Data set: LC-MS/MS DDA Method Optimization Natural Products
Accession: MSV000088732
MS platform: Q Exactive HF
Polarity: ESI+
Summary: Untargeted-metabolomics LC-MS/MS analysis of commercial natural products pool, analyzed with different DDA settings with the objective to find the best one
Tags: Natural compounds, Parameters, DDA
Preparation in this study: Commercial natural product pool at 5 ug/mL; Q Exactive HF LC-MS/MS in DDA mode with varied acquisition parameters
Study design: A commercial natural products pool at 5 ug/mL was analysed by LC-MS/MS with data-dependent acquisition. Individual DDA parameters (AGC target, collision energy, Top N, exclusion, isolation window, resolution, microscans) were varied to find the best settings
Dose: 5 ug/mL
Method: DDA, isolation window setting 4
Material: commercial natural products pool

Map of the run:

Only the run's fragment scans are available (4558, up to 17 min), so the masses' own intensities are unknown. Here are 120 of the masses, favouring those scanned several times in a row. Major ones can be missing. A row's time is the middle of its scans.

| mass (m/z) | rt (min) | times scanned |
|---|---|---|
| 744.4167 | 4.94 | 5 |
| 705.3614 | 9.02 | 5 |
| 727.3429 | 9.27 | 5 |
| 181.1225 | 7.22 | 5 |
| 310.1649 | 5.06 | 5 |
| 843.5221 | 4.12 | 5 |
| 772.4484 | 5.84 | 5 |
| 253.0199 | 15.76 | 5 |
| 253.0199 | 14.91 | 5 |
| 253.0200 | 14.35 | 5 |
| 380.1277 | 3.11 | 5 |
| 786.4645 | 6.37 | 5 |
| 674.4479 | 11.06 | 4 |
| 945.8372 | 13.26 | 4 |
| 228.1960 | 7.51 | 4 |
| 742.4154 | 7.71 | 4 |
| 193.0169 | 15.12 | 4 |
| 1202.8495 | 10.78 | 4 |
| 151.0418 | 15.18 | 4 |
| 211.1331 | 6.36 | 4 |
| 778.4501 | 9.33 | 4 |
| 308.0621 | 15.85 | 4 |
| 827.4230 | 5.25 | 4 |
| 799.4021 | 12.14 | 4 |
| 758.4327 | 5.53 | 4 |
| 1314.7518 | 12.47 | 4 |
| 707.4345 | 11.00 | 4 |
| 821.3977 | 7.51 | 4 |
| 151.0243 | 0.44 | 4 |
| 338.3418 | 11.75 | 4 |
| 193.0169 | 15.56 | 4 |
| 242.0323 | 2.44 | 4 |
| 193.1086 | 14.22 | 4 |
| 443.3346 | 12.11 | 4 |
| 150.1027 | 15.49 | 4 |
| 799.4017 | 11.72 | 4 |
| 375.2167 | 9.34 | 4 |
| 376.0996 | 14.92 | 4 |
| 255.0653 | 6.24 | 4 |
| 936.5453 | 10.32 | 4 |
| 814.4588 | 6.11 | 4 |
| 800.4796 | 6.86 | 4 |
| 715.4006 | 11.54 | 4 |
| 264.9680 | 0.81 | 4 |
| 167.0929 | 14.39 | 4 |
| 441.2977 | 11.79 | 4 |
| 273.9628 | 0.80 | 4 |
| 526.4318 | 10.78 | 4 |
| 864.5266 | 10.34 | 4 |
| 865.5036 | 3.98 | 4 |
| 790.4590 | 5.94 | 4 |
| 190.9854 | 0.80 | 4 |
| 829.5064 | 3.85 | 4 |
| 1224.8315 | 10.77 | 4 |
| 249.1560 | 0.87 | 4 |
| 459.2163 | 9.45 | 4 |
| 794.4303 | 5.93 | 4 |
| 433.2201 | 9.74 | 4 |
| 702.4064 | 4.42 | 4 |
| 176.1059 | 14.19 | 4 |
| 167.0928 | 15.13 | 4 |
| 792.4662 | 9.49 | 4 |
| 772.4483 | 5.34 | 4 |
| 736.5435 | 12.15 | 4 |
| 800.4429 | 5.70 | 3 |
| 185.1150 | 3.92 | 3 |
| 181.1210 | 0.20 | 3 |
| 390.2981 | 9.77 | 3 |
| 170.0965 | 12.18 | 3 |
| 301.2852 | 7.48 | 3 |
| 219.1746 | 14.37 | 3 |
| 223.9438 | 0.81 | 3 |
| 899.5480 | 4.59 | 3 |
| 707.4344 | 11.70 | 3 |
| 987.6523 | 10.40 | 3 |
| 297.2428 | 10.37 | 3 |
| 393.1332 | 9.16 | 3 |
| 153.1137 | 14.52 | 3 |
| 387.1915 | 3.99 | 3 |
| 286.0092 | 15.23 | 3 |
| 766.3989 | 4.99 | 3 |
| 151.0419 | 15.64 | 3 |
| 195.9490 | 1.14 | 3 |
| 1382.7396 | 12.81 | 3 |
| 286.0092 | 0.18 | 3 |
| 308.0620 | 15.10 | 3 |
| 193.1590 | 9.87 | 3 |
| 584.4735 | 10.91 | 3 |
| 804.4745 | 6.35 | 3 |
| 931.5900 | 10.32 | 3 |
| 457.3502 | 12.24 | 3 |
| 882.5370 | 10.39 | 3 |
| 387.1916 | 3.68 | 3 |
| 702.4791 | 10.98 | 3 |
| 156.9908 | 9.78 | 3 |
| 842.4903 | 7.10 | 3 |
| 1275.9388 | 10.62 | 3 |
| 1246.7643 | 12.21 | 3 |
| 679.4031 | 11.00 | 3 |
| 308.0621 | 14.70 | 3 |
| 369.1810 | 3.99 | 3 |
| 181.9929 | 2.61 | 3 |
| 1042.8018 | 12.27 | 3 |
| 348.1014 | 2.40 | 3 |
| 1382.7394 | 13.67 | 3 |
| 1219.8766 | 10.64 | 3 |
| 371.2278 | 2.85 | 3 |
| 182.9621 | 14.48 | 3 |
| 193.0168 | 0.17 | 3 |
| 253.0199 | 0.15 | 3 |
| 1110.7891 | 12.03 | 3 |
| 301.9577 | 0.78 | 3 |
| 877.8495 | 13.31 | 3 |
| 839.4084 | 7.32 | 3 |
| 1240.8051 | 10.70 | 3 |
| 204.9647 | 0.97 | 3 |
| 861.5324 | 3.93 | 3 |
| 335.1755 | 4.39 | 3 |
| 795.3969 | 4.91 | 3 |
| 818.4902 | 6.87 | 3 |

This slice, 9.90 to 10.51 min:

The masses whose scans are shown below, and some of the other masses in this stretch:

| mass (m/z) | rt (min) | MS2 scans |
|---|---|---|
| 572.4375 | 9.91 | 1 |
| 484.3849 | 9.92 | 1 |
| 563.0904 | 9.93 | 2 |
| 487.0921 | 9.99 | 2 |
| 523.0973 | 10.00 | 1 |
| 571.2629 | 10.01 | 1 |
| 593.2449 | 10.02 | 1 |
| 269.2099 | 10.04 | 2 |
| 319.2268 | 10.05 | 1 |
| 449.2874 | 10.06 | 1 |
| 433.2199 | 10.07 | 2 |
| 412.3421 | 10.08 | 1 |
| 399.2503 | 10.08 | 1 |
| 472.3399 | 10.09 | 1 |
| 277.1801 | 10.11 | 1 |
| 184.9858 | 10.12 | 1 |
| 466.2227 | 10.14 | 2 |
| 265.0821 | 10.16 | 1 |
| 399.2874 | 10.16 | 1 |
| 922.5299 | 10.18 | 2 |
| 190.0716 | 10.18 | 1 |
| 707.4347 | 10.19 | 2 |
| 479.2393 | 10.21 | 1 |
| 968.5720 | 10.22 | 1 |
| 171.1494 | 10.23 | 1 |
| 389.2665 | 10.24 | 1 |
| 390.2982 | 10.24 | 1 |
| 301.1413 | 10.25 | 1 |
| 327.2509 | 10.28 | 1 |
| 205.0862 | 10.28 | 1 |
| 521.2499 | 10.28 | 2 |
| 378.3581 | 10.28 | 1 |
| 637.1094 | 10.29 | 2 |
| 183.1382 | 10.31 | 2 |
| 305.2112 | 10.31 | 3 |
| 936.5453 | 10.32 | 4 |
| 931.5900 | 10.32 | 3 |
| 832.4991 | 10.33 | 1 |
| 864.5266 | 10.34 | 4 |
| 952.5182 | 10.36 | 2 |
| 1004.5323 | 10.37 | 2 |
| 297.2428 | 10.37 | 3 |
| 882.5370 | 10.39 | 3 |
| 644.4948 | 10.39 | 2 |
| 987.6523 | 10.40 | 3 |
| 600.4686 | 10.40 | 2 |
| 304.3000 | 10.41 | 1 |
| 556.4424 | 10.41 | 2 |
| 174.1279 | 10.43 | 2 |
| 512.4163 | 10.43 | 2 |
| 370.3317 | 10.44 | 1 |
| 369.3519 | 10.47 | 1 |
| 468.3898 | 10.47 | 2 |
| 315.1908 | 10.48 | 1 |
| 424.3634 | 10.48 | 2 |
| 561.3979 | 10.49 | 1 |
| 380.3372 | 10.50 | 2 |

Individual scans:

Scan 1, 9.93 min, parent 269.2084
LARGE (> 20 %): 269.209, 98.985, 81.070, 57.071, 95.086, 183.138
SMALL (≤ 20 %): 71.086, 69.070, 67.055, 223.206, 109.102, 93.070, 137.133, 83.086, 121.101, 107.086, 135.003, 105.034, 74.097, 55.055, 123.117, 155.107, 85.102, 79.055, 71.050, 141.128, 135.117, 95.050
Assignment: Low-mass fragments fit 85.102 C6H13+, 71.086 C5H11+, 69.070 C5H9+.

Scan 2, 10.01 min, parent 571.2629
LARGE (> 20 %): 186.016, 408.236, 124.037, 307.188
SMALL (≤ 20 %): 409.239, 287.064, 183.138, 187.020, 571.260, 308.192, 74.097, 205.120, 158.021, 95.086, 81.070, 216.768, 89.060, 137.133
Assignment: [M+Na]+ of C28H40N2O9; best candidate, uncertain: Antimycin A, CCCCCCC1C(=O)OC(C)C(NC(=O)c2cccc(NC=O)c2O)C(=O)OC(C)C1OC(=O)CC(C)C. (p = 0.64).
Chance of each structure for C28H40N2O9 [M+Na]+: Antimycin A, CCCCCCC1C(=O)OC(C)C(NC(=O)c2cccc(NC=O)c2O)C(=O)OC(C)C1OC(=O)CC(C)C: 64%; Antimycin A1a, CCCCCCC1C(=O)OC(C)C(NC(=O)c2cccc(NC=O)c2O)C(=O)OC(C)C1OC(=O)C(C)CC: 14%; CCCCCCC1C(=O)OC(C)C(NC(=O)c2cccc(NC=O)c2O)C(=O)OC(C)C1C(C)(CC)C(=O)O: 3%; none of these: 19%
Annotated peaks: 74.097 C4H12N+; 95.086 C7H11+; 124.037 C4H7NNaO2+; 158.021 C7H5NNaO2+; 183.138 C11H19O2+; 186.016 C8H5NNaO3+; 205.120 C11H18NaO2+; 287.064 C12H12N2NaO5+; 307.188 C16H28NaO4+; 408.236 C20H35NNaO6+; 571.260 C28H40N2NaO9+ (precursor)

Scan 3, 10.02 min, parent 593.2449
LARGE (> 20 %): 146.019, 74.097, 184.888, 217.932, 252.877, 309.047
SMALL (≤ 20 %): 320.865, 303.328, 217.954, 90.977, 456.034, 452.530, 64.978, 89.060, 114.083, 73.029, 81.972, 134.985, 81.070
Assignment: Appears at about the same time as scan 2, and together they fit one molecule, C28H40N2O9, as [M+Na]+ there and [M+2Na-H]+ here. Without that clue: Low-mass fragments fit 89.060 C4H9O2+, 81.070 C6H9+.

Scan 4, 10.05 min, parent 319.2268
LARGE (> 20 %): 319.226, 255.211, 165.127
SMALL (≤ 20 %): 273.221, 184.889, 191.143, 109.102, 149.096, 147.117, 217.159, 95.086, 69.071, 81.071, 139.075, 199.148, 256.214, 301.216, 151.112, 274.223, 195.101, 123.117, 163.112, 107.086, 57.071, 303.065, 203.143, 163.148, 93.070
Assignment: Ion C20H31O3+, likely [M+H]+ of C20H30O3; structure open. (p = 0.92).
Annotated peaks: 57.071 C4H9+; 69.071 C5H9+; 81.071 C6H9+; 93.070 C7H9+; 95.086 C7H11+; 107.086 C8H11+; 109.102 C8H13+; 123.117 C9H15+; 139.075 C8H11O2+; 147.117 C11H15+; 149.096 C10H13O+; 151.112 C10H15O+; 163.112 C11H15O+; 163.148 C12H19+; 165.127 C11H17O+; 191.143 C13H19O+; 195.101 C11H15O3+; 199.148 C15H19+; 203.143 C14H19O+; 217.159 C15H21O+; 255.211 C19H27+ loss of CH2O2 + H2O; 273.221 C19H29O+ loss of CH2O2; 319.226 C20H31O3+ (precursor)

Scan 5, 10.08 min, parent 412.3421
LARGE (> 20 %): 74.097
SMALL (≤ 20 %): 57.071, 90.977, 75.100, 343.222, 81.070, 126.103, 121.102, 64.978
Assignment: Ion formula C24H46NO4+; adduct and structure open. (p = 0.97).
Annotated peaks: 57.071 C4H9+; 74.097 C4H12N+; 81.070 C6H9+; 121.102 C9H13+

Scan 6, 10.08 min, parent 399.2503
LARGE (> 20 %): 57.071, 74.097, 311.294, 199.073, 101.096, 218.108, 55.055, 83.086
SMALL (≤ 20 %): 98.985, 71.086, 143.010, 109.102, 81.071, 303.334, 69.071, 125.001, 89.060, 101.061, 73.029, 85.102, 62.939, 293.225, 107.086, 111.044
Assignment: [M+H]+ of C18H39O7P: Tri(butoxyethyl)phosphate, CCCCOCCOP(=O)(OCCOCCCC)OCCOCCCC. (p = 0.91).
Chance of each structure for C18H39O7P [M+H]+: Tri(butoxyethyl)phosphate, CCCCOCCOP(=O)(OCCOCCCC)OCCOCCCC: 91%; none of these: 9%
Annotated peaks: 55.055 C4H7+; 57.071 C4H9+; 69.071 C5H9+; 71.086 C5H11+; 73.029 C3H5O2+; 81.071 C6H9+; 83.086 C6H11+; 89.060 C4H9O2+; 98.985 H4O4P+; 101.061 C5H9O2+; 101.096 C6H13O+; 107.086 C8H11+; 109.102 C8H13+; 111.044 C6H7O2+; 125.001 C2H6O4P+; 143.010 C2H8O5P+; 199.073 C6H16O5P+; 293.225 C15H34O3P+

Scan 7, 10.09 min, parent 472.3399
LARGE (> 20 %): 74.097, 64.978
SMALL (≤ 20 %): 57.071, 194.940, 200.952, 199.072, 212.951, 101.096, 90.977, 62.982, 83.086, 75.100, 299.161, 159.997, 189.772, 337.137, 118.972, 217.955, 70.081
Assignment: Low-mass fragments fit 101.096 C6H13O+, 83.086 C6H11+.

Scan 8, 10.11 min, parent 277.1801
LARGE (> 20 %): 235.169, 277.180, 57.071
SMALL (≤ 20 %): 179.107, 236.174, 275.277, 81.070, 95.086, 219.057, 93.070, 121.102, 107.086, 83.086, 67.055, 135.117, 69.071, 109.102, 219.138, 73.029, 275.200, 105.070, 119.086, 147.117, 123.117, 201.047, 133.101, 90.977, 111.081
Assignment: Ion formula C17H25O3+; adduct and structure open. (p = 1.00).
Annotated peaks: 57.071 C4H9+; 67.055 C5H7+; 81.070 C6H9+; 83.086 C6H11+; 93.070 C7H9+; 95.086 C7H11+; 107.086 C8H11+; 121.102 C9H13+; 179.107 C11H15O2+ loss of C6H10O; 235.169 C15H23O2+ loss of C2H2O; 277.180 C17H25O3+ (precursor)

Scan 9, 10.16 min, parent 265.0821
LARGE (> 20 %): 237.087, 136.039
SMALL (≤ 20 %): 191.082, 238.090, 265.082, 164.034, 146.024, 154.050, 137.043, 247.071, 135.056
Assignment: Ion formula C12H13N2O5+; adduct and structure open. (p = 0.99).
Annotated peaks: 136.039 C7H6NO2+; 164.034 C8H6NO3+; 191.082 C10H11N2O2+ loss of C2H2O3; 237.087 C11H13N2O4+ loss of CO; 265.082 C12H13N2O5+ (precursor)

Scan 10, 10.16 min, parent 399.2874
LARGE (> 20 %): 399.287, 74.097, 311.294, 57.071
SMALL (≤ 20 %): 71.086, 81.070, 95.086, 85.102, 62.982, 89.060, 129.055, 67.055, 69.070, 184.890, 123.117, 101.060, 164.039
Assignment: Low-mass fragments fit 129.055 C6H9O3+, 123.117 C9H15+, 101.060 C5H9O2+, 95.086 C7H11+, 89.060 C4H9O2+, 85.102 C6H13+, 81.070 C6H9+, 69.070 C5H9+.

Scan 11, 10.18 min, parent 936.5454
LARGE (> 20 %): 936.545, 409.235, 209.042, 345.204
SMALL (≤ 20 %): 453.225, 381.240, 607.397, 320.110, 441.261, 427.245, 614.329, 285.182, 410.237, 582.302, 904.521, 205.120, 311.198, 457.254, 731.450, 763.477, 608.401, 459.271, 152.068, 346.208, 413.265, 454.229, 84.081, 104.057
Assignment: Ion formula C51H79NNaO13+; adduct and structure open. (p = 1.00). Class: Peptidomimetics.
Annotated peaks: 84.081 C5H10N+; 152.068 C6H11NNaO2+; 205.120 C11H18NaO2+; 209.042 C8H10NaO5+; 285.182 C17H26NaO2+; 311.198 C19H28NaO2+; 320.110 C14H19NNaO6+; 345.204 C19H30NaO4+; 381.240 C23H34NaO3+; 409.235 C24H34NaO4+; 427.245 C24H36NaO5+; 441.261 C25H38NaO5+; 453.225 C25H34NaO6+; 457.254 C34H33O+; 459.271 C25H40NaO6+; 582.302 C28H47NaO11+•; 607.397 C36H56NaO6+; 614.329 C29H51NaO12+•; 731.450 C43H64NaO8+; 763.477 C44H68NaO9+; 904.521 C50H75NNaO12+ loss of CH4O; 936.545 C51H79NNaO13+ (precursor)

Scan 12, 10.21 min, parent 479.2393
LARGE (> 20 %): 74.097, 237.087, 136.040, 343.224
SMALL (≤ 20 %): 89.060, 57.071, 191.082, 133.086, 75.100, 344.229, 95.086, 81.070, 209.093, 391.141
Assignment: Ion C24H35N2O8+, likely [M+H]+ of C24H34N2O8; structure open. (p = 0.95).
Annotated peaks: 57.071 C4H9+; 74.097 C4H12N+; 89.060 C4H9O2+; 133.086 C6H13O3+; 136.040 C7H6NO2+; 191.082 C10H11N2O2+; 237.087 C11H13N2O4+; 343.224 C17H31N2O5+

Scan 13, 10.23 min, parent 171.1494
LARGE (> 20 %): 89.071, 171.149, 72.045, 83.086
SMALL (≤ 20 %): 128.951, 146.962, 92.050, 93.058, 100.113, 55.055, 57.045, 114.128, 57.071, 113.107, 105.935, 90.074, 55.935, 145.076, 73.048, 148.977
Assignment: Ion C9H19N2O+, likely [M+H]+ of C9H18N2O; structure open. (p = 0.94).
Chance of each structure for C9H18N2O [M+H]+: 3-Cyclohexyl-1,1-dimethylurea, CN(C)C(=O)NC1CCCCC1: 28%; none of these: 72%
Annotated peaks: 55.055 C4H7+; 57.045 C2H5N2+; 72.045 C3H6NO+ loss of C6H13N; 83.086 C6H11+ loss of C3H8N2O; 89.071 C3H9N2O+ loss of C6H10; 92.050 C6H6N+; 100.113 C6H14N+ loss of C3H5NO; 114.128 C7H16N+ loss of C2H3NO; 171.149 C9H19N2O+ (precursor)

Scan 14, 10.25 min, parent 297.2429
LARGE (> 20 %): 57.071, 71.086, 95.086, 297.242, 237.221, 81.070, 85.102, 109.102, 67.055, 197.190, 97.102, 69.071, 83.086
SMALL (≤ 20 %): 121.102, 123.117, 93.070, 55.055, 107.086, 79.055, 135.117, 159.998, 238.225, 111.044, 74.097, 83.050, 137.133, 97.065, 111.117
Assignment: Ion formula C18H33O3+; adduct and structure open. (p = 1.00).
Annotated peaks: 55.055 C4H7+; 57.071 C4H9+; 67.055 C5H7+; 69.071 C5H9+; 71.086 C5H11+; 79.055 C6H7+; 81.070 C6H9+; 83.050 C5H7O+; 83.086 C6H11+; 85.102 C6H13+; 93.070 C7H9+; 95.086 C7H11+; 97.065 C6H9O+; 97.102 C7H13+; 107.086 C8H11+; 109.102 C8H13+; 111.044 C6H7O2+; 111.117 C8H15+; 121.102 C9H13+; 123.117 C9H15+; 135.117 C10H15+; 137.133 C10H17+; 197.190 C13H25O+; 237.221 C16H29O+ loss of C2H4O2; 297.242 C18H33O3+ (precursor)

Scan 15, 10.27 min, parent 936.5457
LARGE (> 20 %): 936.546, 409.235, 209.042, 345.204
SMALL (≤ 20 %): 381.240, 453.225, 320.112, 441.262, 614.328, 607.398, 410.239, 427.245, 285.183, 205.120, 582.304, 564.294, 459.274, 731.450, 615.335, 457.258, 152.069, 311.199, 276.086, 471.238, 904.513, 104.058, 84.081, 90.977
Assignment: Ion formula C51H79NNaO13+; adduct and structure open. (p = 1.00).
Annotated peaks: 84.081 C5H10N+; 152.069 C6H11NNaO2+; 205.120 C11H18NaO2+; 209.042 C8H10NaO5+; 276.086 C12H15NNaO5+; 285.183 C17H26NaO2+; 311.199 C19H28NaO2+; 320.112 C14H19NNaO6+; 345.204 C19H30NaO4+; 381.240 C23H34NaO3+; 409.235 C24H34NaO4+; 427.245 C24H36NaO5+; 441.262 C25H38NaO5+; 453.225 C25H34NaO6+; 471.238 C27H35O7+; 564.294 C31H43NNaO7+; 582.304 C31H45NNaO8+; 614.328 C29H51NaO12+•; 615.335 C29H52NaO12+; 731.450 C43H64NaO8+; 936.546 C51H79NNaO13+ (precursor)

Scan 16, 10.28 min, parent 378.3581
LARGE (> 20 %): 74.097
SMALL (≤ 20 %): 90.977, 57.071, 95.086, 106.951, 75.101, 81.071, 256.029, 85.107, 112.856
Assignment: Low-mass fragments fit 95.086 C7H11+, 74.097 C4H12N+.

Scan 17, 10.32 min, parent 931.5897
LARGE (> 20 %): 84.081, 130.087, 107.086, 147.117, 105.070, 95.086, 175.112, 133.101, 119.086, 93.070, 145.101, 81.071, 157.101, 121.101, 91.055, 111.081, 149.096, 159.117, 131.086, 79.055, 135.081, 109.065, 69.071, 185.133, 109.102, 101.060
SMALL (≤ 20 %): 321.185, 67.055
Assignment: [M+NH4]+ of C51H79NO13, probably Rapamycin, COC1CC2CCC(C)C(O)(O2)C(=O)C(=O)N2CCCCC2C(=O)OC(C(C)CC2CCC(O)C(OC)C2)CC(=O)C(C)C=C(C)C(O)C(OC)C(=O)C(C)CC(C)C=CC=CC=C1C. (p = 0.78).
Chance of each structure for C51H79NO13 [M+NH4]+: Rapamycin, COC1CC2CCC(C)C(O)(O2)C(=O)C(=O)N2CCCCC2C(=O)OC(C(C)CC2CCC(O)C(OC)C2)CC(=O)C(C)C=C(C)C(O)C(OC)C(=O)C(C)CC(C)C=CC=CC=C1C: 78%; Seco Rapamycin, COC(CC1CCC(C)C(O)(C(=O)C(=O)N2CCCCC2C(=O)O)O1)C(C)=CC=CC=CC(C)CC(C)C(=O)C(OC)C(O)C(C)=CC(C)C(=O)C=CC(C)CC1CCC(O)C(OC)C1: 4%; none of these: 18%
Annotated peaks: 67.055 C5H7+; 69.071 C5H9+; 79.055 C6H7+; 81.071 C6H9+; 84.081 C5H10N+ tetrahydropyridinium (piperidine type); 91.055 C7H7+; 93.070 C7H9+; 95.086 C7H11+; 101.060 C5H9O2+; 105.070 C8H9+; 107.086 C8H11+; 109.065 C7H9O+; 109.102 C8H13+; 111.081 C7H11O+; 119.086 C9H11+; 121.101 C9H13+; 130.087 C6H12NO2+; 131.086 C10H11+; 133.101 C10H13+; 135.081 C9H11O+; 145.101 C11H13+; 147.117 C11H15+; 149.096 C10H13O+; 157.101 C12H13+; 159.117 C12H15+; 175.112 C12H15O+; 185.133 C14H17+; 321.185 C22H25O2+

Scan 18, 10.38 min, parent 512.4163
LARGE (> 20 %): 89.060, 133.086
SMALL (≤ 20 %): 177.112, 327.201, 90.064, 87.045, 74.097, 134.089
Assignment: Ion C26H58NO8+, likely [M+NH4]+ of C26H54O8; structure open. (p = 0.95). Class: Organooxygen compounds.
Annotated peaks: 89.060 C4H9O2+; 133.086 C6H13O3+; 177.112 C8H17O4+; 327.201 C14H31O8+

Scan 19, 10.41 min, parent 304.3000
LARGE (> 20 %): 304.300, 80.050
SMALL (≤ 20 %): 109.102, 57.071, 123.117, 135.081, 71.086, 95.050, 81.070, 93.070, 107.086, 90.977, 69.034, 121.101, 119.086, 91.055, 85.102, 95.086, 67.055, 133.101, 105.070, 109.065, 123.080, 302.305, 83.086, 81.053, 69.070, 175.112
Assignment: Likely Cetylpyridinium, CCCCCCCCCCCCCCCC[n+]1ccccc1 or a close isomer (C21H38N, [M]+). (p = 0.79).
Annotated peaks: 57.071 C4H9+; 67.055 C5H7+; 69.070 C5H9+; 71.086 C5H11+; 80.050 C5H6N+; 81.070 C6H9+; 83.086 C6H11+; 85.102 C6H13+; 91.055 C7H7+; 93.070 C7H9+; 95.086 C7H11+; 105.070 C8H9+; 107.086 C8H11+; 109.102 C8H13+; 119.086 C9H11+; 121.101 C9H13+; 123.117 C9H15+; 133.101 C10H13+; 304.300 C21H38N+ (precursor)

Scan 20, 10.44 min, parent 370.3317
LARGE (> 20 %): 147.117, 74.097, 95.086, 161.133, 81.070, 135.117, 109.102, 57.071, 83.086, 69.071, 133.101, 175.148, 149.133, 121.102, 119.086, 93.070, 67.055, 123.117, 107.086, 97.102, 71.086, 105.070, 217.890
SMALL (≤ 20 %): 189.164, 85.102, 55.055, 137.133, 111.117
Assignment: Ion formula C22H44NO3+; adduct and structure open. (p = 0.99).
Annotated peaks: 55.055 C4H7+; 57.071 C4H9+; 67.055 C5H7+; 69.071 C5H9+; 71.086 C5H11+; 81.070 C6H9+; 83.086 C6H11+; 85.102 C6H13+; 93.070 C7H9+; 95.086 C7H11+; 97.102 C7H13+; 105.070 C8H9+; 107.086 C8H11+; 109.102 C8H13+; 111.117 C8H15+; 119.086 C9H11+; 121.102 C9H13+; 123.117 C9H15+; 133.101 C10H13+; 135.117 C10H15+; 137.133 C10H17+; 147.117 C11H15+; 149.133 C11H17+; 161.133 C12H17+; 175.148 C13H19+; 189.164 C14H21+

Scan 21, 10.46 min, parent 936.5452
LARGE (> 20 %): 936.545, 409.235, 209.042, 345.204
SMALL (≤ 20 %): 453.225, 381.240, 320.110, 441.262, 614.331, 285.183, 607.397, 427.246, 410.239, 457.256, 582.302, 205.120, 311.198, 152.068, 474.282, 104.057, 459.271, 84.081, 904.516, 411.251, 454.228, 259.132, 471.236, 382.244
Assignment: Comes out with scan 17, and the two masses fit one molecule, C51H79NO13, as [M+NH4]+ there and [M+Na]+ here. That would make the ion C51H79NNaO13+.
Annotated peaks: 84.081 C5H10N+; 152.068 C6H11NNaO2+; 205.120 C11H18NaO2+; 209.042 C8H10NaO5+; 285.183 C17H26NaO2+; 311.198 C19H28NaO2+; 320.110 C14H19NNaO6+; 345.204 C19H30NaO4+; 381.240 C23H34NaO3+; 409.235 C24H34NaO4+; 411.251 C24H36NaO4+; 427.246 C24H36NaO5+; 441.262 C25H38NaO5+; 453.225 C25H34NaO6+; 457.256 C25H38NaO6+; 459.271 C25H40NaO6+; 471.236 C25H36NaO7+; 474.282 C25H41NNaO6+; 582.302 C28H47NaO11+•; 607.397 C36H56NaO6+; 614.331 C32H49NNaO9+; 936.545 C51H79NNaO13+ (precursor)

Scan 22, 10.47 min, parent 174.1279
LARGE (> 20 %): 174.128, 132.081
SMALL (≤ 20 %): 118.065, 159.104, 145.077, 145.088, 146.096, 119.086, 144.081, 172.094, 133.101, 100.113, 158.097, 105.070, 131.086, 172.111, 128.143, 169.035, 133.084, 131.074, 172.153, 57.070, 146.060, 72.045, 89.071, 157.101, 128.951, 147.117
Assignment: Ion C12H16N+, likely [M+H]+ of C12H15N; structure open. (p = 1.00).
Chance of each structure for C12H15N [M+H]+: 2,2,4-Trimethyl-1,2-dihydroquinoline, CC1=CC(C)(C)Nc2ccccc21: 46%; none of these: 54%
Annotated peaks: 57.070 C4H9+; 105.070 C8H9+ loss of C4H7N; 118.065 C8H8N+ loss of C4H8; 119.086 C9H11+ loss of C3H5N; 131.086 C10H11+ loss of C2H5N; 132.081 C9H10N+ loss of C3H6; 133.101 C10H13+ loss of C2H3N; 144.081 C10H10N+ loss of C2H6; 145.088 C10H11N+•; 146.096 C10H12N+ loss of C2H4; 147.117 C11H15+ loss of HCN; 157.101 C12H13+ loss of NH3; 158.097 C11H12N+ loss of CH4; 159.104 C11H13N+•; 174.128 C12H16N+ (precursor)

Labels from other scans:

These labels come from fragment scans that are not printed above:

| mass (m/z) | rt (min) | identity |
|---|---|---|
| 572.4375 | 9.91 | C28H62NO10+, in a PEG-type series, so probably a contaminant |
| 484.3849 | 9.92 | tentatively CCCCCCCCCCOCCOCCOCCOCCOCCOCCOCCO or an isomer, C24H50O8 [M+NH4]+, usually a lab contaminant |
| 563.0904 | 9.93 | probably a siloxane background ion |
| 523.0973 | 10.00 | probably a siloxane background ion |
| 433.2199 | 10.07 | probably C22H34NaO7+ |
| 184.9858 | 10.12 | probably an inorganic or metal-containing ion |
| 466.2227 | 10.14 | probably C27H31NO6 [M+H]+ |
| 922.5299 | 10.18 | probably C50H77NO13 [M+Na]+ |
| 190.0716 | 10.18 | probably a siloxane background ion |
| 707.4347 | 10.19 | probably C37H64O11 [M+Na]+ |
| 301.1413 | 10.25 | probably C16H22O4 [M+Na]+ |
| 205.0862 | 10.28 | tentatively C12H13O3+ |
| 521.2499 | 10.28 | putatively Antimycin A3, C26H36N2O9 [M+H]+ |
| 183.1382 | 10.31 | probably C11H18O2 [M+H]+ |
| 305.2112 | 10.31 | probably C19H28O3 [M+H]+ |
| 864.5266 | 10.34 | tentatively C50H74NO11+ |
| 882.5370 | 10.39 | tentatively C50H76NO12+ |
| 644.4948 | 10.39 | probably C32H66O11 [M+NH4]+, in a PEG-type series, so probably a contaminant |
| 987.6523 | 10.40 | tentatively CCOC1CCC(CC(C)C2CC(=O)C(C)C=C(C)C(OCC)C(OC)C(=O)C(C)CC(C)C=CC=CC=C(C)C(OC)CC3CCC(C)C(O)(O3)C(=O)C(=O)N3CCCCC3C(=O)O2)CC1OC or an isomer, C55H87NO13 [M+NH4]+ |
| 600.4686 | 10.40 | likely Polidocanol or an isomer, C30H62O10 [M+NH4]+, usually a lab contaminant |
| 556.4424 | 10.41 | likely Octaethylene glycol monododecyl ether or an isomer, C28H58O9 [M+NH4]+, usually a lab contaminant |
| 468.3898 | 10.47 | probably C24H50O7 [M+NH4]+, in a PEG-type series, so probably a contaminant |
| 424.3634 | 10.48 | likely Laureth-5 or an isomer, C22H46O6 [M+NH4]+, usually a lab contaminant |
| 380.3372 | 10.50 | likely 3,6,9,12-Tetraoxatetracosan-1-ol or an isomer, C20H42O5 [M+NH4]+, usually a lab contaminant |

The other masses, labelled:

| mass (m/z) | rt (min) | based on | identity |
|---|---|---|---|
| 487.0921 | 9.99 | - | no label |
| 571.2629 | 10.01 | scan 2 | tentatively Antimycin A, C28H40N2O9 [M+Na]+ |
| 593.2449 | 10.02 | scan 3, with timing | probably [M+2Na-H]+ of the molecule that gives 571.2629 (tentatively Antimycin A) |
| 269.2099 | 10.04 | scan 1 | no label |
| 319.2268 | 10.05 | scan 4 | probably C20H30O3 [M+H]+ |
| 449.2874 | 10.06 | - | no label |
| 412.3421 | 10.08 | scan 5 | C24H46NO4+ |
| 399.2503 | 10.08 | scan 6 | Tri(butoxyethyl)phosphate, C18H39O7P [M+H]+, usually a lab contaminant |
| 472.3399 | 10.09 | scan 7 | no label |
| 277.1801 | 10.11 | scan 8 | C17H25O3+ |
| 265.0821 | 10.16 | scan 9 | C12H13N2O5+ |
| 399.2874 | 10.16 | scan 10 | no label |
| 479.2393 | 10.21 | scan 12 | probably C24H34N2O8 [M+H]+ |
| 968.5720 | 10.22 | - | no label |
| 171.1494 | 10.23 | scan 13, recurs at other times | probably C9H18N2O [M+H]+ (perhaps background, or a peak's tail) |
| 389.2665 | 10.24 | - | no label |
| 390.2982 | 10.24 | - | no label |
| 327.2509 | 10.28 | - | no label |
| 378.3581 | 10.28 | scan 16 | no label |
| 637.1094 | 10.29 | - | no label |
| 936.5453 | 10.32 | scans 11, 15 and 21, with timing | probably [M+Na]+ of the molecule that gives 931.5900 (likely Rapamycin) |
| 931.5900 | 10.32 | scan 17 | likely Rapamycin, C51H79NO13 [M+NH4]+ |
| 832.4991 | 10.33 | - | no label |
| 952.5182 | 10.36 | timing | probably [M+K]+ of the molecule that gives 931.5900 (likely Rapamycin) |
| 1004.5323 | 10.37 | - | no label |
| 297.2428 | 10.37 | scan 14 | C18H33O3+ |
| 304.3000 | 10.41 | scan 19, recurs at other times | likely Cetylpyridinium or an isomer, C21H38N [M]+, usually a lab contaminant (perhaps background, or a peak's tail) |
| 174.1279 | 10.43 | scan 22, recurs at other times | probably C12H15N [M+H]+ (perhaps background, or a peak's tail) |
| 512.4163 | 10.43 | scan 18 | probably C26H54O8 [M+NH4]+, in a PEG-type series, so probably a contaminant |
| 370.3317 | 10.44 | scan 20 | C22H44NO3+ |
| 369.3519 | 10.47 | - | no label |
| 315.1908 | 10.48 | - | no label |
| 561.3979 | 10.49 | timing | probably [M+Na]+ of the molecule that gives 556.4424 (likely Octaethylene glycol monododecyl ether or an isomer), usually a lab contaminant |

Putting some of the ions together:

- At 10.01 min, 2 masses probably come from one molecule, tentatively Antimycin A (C28H40N2O9): 571.2629 [M+Na]+ and 593.2449 [M+2Na-H]+.
- At 10.32 min, 3 masses probably come from one molecule, likely Rapamycin (C51H79NO13): 931.5900 [M+NH4]+, 936.5453 [M+Na]+ and 952.5182 [M+K]+.
- At 10.41 min, 2 masses probably come from one molecule, likely Octaethylene glycol monododecyl ether or an isomer (C28H58O9), usually a lab contaminant: 556.4424 [M+NH4]+ and 561.3979 [M+Na]+.